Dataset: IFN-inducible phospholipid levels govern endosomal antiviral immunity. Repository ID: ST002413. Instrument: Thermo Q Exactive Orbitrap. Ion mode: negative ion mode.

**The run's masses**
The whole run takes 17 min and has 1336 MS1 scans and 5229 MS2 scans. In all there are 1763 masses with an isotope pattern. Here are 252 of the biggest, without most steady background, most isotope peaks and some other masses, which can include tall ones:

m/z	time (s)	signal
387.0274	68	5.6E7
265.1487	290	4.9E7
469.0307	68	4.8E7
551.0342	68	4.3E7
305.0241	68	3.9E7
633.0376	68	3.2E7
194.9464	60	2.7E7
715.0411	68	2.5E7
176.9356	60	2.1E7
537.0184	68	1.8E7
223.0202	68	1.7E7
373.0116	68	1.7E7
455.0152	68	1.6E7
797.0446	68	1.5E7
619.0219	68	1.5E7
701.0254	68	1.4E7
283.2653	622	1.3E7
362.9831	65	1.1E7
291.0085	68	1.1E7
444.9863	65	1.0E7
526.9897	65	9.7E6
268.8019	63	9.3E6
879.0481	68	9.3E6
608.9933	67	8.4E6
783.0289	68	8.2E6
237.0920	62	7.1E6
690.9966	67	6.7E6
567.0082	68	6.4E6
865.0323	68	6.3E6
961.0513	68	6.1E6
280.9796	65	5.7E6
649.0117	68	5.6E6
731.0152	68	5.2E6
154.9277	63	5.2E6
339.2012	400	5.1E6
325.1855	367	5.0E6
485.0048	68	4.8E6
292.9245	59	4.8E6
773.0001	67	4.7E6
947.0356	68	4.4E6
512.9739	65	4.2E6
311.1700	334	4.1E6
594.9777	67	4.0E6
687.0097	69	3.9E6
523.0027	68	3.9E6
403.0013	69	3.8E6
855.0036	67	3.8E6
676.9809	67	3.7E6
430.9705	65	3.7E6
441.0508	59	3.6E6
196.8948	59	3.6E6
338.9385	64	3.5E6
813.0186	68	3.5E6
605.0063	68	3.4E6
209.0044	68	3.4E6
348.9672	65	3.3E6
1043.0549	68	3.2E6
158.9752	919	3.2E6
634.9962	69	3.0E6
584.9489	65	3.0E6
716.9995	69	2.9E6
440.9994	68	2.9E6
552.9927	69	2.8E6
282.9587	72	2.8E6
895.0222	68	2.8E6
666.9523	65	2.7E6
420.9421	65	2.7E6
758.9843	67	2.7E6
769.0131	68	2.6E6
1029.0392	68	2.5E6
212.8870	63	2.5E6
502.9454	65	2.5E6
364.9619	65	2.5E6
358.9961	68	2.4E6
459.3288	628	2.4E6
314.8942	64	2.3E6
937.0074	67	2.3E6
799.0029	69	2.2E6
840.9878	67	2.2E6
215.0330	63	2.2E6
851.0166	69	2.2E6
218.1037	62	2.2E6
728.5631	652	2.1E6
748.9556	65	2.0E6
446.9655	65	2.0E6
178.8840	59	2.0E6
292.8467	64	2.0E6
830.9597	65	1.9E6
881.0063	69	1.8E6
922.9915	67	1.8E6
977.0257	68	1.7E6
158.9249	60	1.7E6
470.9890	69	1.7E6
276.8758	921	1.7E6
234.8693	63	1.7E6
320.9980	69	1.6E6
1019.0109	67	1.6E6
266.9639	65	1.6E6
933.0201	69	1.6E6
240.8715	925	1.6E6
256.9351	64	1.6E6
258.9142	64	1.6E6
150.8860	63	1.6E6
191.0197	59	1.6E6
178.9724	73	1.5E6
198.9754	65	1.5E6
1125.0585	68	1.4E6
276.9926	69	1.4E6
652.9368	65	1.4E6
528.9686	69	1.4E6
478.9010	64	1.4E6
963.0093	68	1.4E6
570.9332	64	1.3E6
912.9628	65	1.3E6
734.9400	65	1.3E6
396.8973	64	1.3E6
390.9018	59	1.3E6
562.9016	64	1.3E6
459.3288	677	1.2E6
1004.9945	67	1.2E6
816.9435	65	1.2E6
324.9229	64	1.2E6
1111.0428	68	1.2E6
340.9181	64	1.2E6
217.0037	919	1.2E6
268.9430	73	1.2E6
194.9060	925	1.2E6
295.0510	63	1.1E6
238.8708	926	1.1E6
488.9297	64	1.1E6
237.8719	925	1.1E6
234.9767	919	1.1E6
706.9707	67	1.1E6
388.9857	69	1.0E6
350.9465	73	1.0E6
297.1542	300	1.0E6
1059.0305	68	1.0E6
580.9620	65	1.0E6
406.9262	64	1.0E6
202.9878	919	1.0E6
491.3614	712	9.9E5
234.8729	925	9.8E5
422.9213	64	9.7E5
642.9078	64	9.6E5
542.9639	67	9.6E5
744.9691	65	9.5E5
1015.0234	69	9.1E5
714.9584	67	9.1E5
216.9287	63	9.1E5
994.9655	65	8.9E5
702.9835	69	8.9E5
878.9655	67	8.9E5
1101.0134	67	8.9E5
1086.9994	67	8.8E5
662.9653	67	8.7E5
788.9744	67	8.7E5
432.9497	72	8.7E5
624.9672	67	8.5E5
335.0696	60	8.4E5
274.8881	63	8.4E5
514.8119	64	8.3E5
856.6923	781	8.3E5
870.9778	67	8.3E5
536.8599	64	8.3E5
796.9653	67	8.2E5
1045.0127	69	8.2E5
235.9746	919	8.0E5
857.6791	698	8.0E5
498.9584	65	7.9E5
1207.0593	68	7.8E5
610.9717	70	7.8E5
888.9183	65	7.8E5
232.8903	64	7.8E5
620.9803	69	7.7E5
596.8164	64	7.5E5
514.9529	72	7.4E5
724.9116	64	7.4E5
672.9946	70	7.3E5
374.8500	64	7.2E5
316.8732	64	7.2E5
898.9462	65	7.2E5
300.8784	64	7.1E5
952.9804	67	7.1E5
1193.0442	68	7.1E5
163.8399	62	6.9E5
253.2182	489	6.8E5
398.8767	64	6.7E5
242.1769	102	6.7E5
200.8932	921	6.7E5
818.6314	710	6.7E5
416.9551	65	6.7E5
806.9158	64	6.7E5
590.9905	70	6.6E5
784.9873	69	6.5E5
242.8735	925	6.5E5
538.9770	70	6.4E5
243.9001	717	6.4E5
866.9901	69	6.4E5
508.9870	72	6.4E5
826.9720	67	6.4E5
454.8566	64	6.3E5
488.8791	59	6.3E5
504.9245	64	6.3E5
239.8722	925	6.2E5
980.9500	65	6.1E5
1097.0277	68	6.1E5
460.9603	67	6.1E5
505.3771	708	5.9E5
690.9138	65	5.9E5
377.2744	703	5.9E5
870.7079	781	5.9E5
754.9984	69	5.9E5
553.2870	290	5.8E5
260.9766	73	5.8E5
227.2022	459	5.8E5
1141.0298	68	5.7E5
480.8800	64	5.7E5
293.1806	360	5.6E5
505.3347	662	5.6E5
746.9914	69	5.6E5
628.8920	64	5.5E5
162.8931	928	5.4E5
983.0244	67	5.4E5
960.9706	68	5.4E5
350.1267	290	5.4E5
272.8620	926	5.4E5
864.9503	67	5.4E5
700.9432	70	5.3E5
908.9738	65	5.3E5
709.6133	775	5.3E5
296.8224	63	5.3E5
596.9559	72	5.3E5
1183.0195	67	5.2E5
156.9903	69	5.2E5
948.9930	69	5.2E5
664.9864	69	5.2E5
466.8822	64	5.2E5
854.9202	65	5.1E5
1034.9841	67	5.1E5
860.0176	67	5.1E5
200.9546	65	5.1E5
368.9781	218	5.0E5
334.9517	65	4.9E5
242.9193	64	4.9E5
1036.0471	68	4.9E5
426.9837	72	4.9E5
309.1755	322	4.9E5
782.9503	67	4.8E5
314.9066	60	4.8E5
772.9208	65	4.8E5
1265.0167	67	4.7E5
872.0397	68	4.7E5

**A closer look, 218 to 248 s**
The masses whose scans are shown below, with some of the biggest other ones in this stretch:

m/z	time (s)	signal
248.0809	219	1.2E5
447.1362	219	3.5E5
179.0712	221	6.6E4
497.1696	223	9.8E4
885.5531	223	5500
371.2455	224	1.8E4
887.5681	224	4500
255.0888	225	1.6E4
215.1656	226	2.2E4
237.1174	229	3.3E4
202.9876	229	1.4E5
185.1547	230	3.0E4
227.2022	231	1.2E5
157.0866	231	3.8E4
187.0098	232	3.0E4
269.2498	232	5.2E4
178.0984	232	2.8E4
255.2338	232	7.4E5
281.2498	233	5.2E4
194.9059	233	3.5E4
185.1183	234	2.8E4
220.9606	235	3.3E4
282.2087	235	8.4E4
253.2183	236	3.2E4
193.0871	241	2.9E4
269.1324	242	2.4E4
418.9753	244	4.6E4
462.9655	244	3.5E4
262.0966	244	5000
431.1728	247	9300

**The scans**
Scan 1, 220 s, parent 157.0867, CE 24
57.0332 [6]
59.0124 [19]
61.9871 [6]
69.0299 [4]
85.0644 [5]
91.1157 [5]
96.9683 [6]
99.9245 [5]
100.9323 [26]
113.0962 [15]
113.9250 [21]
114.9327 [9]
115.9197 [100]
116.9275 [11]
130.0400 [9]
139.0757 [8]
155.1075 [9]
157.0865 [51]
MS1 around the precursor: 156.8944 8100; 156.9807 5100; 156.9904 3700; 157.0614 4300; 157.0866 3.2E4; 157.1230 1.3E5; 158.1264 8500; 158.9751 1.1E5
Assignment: Unknown. The spectrum may be mixed.

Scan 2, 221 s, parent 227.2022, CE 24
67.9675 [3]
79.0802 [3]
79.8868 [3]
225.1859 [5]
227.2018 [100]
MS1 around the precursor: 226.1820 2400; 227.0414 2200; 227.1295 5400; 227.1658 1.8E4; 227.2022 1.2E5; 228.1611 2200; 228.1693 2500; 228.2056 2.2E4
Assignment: Best ion formula, uncertain: C14H27O2-.

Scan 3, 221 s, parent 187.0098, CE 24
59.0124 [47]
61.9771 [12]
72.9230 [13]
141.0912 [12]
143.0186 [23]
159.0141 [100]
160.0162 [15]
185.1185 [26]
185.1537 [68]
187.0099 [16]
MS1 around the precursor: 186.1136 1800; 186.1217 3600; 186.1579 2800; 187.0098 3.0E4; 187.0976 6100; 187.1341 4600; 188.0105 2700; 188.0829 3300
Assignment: Mass differences fit CO to 159.0141.

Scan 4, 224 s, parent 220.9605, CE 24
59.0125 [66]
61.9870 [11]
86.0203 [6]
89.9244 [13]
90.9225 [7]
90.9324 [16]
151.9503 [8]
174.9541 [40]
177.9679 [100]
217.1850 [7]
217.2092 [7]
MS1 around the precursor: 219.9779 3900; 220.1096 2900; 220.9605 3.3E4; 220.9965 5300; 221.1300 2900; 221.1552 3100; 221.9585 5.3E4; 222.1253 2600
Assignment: Reads as inorganic or metal-containing ion.

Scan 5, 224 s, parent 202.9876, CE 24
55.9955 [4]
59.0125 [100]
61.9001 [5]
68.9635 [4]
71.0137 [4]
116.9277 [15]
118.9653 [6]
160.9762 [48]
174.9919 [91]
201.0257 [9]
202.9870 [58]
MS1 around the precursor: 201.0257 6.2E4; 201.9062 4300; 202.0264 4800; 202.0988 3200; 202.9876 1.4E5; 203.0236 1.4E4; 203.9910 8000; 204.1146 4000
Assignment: Ranked ion formulas (unconfirmed): C5H4N2O5P- 0.17. Mass differences fit CO to 174.9919, C2H2O to 160.9762.

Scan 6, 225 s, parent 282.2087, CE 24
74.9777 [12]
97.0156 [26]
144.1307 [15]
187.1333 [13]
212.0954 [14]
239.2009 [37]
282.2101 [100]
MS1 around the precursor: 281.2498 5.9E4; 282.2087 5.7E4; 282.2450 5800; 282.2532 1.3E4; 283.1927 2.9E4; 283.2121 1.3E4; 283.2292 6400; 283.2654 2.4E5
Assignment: Best ion formula, uncertain: C16H28NO3-. This scan alone may not settle the call.

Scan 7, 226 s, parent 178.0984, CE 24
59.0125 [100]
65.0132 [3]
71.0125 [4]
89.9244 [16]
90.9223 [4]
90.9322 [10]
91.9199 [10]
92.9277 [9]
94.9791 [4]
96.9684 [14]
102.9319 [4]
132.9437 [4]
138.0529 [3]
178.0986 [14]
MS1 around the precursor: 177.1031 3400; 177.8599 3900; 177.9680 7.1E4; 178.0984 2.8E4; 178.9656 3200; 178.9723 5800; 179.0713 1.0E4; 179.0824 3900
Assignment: Ranked ion formulas (unconfirmed): C9H12N3O- 0.27. The spectrum may be mixed.

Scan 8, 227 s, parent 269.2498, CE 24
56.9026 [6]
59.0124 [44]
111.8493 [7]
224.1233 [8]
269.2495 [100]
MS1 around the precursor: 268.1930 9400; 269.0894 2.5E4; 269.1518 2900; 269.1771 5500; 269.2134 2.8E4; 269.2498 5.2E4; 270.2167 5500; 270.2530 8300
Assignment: The ion is C17H33O2-. This scan alone may not settle the call. The spectrum may be mixed.

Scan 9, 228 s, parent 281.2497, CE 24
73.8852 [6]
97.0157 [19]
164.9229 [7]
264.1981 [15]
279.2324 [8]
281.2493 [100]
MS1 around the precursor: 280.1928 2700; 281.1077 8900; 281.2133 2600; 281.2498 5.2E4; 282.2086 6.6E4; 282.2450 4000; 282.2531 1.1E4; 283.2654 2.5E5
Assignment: Best ion formula, uncertain: C18H33O2-.

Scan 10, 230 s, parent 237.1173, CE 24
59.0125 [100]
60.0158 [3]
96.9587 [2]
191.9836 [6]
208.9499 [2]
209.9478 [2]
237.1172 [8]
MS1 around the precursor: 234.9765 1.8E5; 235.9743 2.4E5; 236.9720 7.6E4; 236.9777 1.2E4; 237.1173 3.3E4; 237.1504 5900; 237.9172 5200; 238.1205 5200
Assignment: Ranked ion formulas (unconfirmed): C10H21O4S- 0.27. The spectrum may be mixed.

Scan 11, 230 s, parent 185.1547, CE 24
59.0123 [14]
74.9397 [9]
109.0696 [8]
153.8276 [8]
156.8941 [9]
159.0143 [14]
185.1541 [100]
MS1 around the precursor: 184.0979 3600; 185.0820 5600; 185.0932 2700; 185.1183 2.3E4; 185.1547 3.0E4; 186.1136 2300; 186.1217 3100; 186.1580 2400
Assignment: Best ion formula, uncertain: C11H21O2-. The spectrum may be mixed.

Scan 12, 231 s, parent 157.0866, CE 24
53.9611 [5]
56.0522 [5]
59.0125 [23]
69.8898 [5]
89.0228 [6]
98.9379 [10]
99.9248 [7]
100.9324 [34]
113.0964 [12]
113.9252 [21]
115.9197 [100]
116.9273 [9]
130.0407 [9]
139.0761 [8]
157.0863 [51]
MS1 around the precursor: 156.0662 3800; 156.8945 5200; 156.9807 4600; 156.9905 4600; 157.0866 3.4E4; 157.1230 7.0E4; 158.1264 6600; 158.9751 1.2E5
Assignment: Unknown. The spectrum may be mixed.

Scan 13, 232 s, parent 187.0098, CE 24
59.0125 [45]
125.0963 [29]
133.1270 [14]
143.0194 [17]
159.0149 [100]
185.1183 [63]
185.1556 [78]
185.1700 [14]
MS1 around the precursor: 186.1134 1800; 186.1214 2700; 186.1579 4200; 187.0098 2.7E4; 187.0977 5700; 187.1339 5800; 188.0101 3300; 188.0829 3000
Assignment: Mass differences fit CO to 159.0149, CO2 to 143.0194.

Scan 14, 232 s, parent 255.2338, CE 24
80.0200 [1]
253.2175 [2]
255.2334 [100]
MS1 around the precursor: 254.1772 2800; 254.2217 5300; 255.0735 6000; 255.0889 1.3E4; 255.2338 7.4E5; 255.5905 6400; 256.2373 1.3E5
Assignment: The ion is C16H31O2-. This scan alone may not settle the call.

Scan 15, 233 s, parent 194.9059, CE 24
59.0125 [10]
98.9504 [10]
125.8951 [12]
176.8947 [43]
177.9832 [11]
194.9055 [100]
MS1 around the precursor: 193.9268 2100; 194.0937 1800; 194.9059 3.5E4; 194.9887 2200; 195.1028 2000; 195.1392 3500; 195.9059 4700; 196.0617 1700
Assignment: Reads as inorganic or metal-containing ion.

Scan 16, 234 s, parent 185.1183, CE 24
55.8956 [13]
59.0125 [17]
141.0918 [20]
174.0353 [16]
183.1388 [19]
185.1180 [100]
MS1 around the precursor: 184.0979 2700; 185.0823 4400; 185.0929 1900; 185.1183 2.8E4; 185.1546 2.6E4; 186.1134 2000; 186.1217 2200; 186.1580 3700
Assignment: Best ion formula, uncertain: C10H17O3-. The spectrum may be mixed.

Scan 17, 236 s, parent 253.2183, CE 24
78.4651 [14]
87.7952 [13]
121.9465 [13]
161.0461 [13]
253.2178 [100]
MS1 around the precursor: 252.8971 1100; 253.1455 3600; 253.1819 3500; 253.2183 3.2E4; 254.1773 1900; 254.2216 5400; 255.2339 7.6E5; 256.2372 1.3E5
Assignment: Best ion formula, uncertain: C16H29O2-. This scan alone may not settle the call.

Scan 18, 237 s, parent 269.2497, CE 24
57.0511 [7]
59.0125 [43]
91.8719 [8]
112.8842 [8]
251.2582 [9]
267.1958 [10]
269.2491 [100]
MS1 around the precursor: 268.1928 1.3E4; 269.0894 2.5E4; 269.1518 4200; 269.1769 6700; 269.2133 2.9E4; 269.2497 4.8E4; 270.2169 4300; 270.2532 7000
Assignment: C17H33O2-; most likely C17H34O2 as [M-H]-. No structure assigned. This scan alone may not settle the call. The spectrum may be mixed.
Peak assignments:
m/z 269.2491 C17H33O2- precursor
m/z 59.0125 C2H3O2-

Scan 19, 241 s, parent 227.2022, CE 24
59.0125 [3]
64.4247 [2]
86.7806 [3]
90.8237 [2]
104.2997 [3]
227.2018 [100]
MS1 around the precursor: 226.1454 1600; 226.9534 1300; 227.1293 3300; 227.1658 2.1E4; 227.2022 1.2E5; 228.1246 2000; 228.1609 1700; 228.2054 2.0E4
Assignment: Best ion formula, uncertain: C14H27O2-. This scan alone may not settle the call.

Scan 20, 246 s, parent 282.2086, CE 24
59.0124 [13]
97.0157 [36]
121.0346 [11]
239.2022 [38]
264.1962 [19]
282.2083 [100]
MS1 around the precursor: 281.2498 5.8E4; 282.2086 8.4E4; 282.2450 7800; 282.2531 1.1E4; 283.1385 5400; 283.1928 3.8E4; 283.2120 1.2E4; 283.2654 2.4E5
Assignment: The ion is C16H28NO3-.
Peak assignments:
m/z 282.2083 C16H28NO3- precursor
m/z 264.1962 C16H26NO2-
m/z 239.2022 C15H27O2-

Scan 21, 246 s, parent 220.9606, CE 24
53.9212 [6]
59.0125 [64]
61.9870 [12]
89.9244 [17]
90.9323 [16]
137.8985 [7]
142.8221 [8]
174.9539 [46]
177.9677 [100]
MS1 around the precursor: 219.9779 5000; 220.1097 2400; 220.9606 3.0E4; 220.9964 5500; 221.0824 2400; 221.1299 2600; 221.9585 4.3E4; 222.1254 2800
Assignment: Reads as inorganic or metal-containing ion.

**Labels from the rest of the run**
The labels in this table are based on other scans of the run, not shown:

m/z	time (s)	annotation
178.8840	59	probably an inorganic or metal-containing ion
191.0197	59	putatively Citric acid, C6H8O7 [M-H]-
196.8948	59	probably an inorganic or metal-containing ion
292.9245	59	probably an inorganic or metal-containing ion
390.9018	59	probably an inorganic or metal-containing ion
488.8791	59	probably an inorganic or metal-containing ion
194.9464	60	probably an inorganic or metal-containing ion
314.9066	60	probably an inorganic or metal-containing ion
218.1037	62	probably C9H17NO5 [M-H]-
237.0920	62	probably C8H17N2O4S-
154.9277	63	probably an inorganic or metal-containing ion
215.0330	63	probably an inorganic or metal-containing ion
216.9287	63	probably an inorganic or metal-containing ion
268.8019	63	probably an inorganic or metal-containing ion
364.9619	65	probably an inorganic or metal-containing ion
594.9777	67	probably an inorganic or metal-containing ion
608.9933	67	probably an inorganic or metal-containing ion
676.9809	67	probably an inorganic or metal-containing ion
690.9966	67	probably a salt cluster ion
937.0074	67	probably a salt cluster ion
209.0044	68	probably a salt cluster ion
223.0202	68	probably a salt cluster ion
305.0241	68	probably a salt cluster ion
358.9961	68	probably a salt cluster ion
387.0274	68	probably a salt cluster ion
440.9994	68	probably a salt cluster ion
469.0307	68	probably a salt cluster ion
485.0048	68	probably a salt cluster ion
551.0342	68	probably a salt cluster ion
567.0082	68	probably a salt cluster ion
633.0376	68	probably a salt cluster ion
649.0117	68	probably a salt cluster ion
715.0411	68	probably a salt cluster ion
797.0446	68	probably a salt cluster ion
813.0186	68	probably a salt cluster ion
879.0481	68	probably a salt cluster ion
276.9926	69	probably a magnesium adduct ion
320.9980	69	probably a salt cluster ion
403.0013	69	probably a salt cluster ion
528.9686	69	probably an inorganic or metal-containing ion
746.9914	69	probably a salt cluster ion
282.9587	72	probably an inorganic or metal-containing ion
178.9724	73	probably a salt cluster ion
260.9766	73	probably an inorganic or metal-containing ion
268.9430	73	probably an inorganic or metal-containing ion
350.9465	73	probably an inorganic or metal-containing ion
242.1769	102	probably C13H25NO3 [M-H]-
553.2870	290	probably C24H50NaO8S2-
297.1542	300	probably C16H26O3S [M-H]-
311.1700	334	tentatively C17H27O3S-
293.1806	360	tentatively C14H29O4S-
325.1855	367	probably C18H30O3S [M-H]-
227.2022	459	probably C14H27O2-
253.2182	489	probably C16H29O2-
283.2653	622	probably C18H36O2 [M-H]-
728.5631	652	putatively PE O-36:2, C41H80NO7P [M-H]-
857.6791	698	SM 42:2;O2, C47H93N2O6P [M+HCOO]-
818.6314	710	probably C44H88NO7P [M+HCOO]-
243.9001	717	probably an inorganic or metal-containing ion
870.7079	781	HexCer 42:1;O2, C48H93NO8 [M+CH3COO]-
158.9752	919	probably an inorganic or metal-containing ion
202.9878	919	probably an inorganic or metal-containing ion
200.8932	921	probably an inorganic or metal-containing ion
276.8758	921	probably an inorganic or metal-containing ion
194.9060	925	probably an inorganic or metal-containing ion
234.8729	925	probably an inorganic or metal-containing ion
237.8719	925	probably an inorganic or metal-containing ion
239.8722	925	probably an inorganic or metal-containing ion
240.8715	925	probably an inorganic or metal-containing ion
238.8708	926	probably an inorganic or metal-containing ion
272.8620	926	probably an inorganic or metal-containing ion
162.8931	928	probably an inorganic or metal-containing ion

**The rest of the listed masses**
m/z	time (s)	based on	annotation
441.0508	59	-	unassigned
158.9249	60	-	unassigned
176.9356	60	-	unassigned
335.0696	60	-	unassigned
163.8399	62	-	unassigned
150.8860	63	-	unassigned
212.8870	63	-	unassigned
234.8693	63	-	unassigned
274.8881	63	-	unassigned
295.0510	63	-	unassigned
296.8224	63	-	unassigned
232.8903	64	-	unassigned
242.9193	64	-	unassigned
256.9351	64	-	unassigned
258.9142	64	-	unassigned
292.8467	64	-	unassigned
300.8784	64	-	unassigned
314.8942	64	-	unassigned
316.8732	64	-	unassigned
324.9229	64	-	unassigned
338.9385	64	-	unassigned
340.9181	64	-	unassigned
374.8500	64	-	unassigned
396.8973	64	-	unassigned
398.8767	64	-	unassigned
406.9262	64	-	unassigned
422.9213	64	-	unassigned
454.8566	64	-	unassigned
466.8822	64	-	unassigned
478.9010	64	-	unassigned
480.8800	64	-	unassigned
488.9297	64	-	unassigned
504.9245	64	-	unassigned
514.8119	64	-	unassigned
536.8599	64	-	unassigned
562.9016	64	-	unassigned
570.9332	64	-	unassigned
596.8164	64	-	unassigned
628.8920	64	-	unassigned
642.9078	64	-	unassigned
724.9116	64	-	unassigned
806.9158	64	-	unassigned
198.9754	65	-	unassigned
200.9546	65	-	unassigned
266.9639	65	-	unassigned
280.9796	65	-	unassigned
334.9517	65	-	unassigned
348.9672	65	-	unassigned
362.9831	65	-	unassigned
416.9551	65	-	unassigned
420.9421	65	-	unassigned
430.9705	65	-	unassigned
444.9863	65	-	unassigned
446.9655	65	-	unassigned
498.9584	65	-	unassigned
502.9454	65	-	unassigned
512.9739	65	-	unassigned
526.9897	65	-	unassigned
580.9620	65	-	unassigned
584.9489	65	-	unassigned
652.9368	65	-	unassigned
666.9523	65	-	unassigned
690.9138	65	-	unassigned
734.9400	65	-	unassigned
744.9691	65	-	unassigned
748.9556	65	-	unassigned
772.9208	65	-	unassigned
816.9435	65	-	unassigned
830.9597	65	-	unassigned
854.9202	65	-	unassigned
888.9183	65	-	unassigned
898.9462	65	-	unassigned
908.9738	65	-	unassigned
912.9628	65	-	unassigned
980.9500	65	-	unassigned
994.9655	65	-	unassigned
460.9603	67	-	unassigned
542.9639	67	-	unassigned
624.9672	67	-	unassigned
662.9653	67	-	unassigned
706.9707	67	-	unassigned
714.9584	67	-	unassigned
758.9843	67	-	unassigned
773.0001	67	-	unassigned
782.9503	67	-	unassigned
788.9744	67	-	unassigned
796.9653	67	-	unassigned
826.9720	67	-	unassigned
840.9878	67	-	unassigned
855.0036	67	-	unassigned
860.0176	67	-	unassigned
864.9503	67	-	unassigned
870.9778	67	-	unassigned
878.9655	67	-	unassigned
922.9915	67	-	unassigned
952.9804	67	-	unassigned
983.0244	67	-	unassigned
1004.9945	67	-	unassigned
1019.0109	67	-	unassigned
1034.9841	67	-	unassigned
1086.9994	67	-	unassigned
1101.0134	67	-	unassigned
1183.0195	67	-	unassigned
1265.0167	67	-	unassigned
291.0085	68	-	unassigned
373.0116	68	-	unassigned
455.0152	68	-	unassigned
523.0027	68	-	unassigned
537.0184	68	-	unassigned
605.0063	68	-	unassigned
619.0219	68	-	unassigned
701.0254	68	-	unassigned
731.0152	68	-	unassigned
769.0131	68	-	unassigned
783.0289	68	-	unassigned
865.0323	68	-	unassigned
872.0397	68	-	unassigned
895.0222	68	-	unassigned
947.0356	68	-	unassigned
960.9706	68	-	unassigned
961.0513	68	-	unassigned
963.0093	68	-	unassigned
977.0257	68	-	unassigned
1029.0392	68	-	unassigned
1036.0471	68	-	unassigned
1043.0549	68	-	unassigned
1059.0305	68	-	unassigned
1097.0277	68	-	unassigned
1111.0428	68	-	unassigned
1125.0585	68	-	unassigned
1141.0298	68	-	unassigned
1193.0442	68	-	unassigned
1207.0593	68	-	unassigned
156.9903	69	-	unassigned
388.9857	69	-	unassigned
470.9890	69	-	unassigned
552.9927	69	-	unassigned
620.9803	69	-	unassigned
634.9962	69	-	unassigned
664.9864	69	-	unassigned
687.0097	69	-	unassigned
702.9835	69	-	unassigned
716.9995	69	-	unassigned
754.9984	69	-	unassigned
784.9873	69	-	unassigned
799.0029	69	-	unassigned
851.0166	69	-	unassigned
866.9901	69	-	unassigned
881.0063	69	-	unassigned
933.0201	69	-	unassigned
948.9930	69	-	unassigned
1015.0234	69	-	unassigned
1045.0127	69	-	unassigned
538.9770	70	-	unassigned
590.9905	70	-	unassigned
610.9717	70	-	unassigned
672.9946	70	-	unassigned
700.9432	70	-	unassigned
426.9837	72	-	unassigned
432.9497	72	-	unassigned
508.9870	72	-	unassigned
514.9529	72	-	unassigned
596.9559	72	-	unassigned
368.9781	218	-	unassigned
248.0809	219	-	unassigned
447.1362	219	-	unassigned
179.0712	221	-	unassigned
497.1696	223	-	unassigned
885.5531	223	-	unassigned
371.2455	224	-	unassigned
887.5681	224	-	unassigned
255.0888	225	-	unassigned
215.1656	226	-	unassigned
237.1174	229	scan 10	unassigned
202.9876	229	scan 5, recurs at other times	unassigned (perhaps background, or a peak's tail)
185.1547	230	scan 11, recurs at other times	tentatively C11H21O2- (the spectrum may be mixed) (perhaps background, or a peak's tail)
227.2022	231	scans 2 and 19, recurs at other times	tentatively C14H27O2- (perhaps background, or a peak's tail)
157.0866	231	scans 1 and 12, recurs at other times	unassigned (perhaps background, or a peak's tail)
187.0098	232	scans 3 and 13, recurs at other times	unassigned (perhaps background, or a peak's tail)
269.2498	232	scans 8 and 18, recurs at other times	probably C17H34O2 [M-H]- (the spectrum may be mixed) (perhaps background, or a peak's tail)
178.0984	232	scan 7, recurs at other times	unassigned (perhaps background, or a peak's tail)
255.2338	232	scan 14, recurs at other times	probably C16H31O2- (perhaps background, or a peak's tail)
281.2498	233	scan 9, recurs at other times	tentatively C18H33O2- (perhaps background, or a peak's tail)
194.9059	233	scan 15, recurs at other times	probably an inorganic or metal-containing ion (perhaps background, or a peak's tail)
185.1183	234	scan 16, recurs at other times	tentatively C10H17O3- (the spectrum may be mixed) (perhaps background, or a peak's tail)
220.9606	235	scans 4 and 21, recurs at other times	probably an inorganic or metal-containing ion (perhaps background, or a peak's tail)
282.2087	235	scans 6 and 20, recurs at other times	tentatively C16H28NO3- (perhaps background, or a peak's tail)
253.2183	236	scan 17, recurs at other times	tentatively C16H29O2- (perhaps background, or a peak's tail)
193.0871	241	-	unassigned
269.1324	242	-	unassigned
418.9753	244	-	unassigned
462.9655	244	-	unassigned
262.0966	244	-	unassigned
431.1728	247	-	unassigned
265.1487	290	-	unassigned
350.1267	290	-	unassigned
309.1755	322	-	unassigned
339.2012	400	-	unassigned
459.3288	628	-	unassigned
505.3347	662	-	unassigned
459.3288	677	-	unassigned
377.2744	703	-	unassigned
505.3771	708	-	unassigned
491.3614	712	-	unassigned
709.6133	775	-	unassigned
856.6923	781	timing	probably [M+HCOO]- of the molecule that gives 870.7079 (HexCer 42:1;O2)
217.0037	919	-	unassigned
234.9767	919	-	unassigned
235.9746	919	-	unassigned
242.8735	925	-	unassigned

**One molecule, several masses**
- At 781 s, 2 masses probably come from one molecule, HexCer 42:1;O2 (C48H93NO8): 870.7079 [M+CH3COO]- and 856.6923 [M+HCOO]-.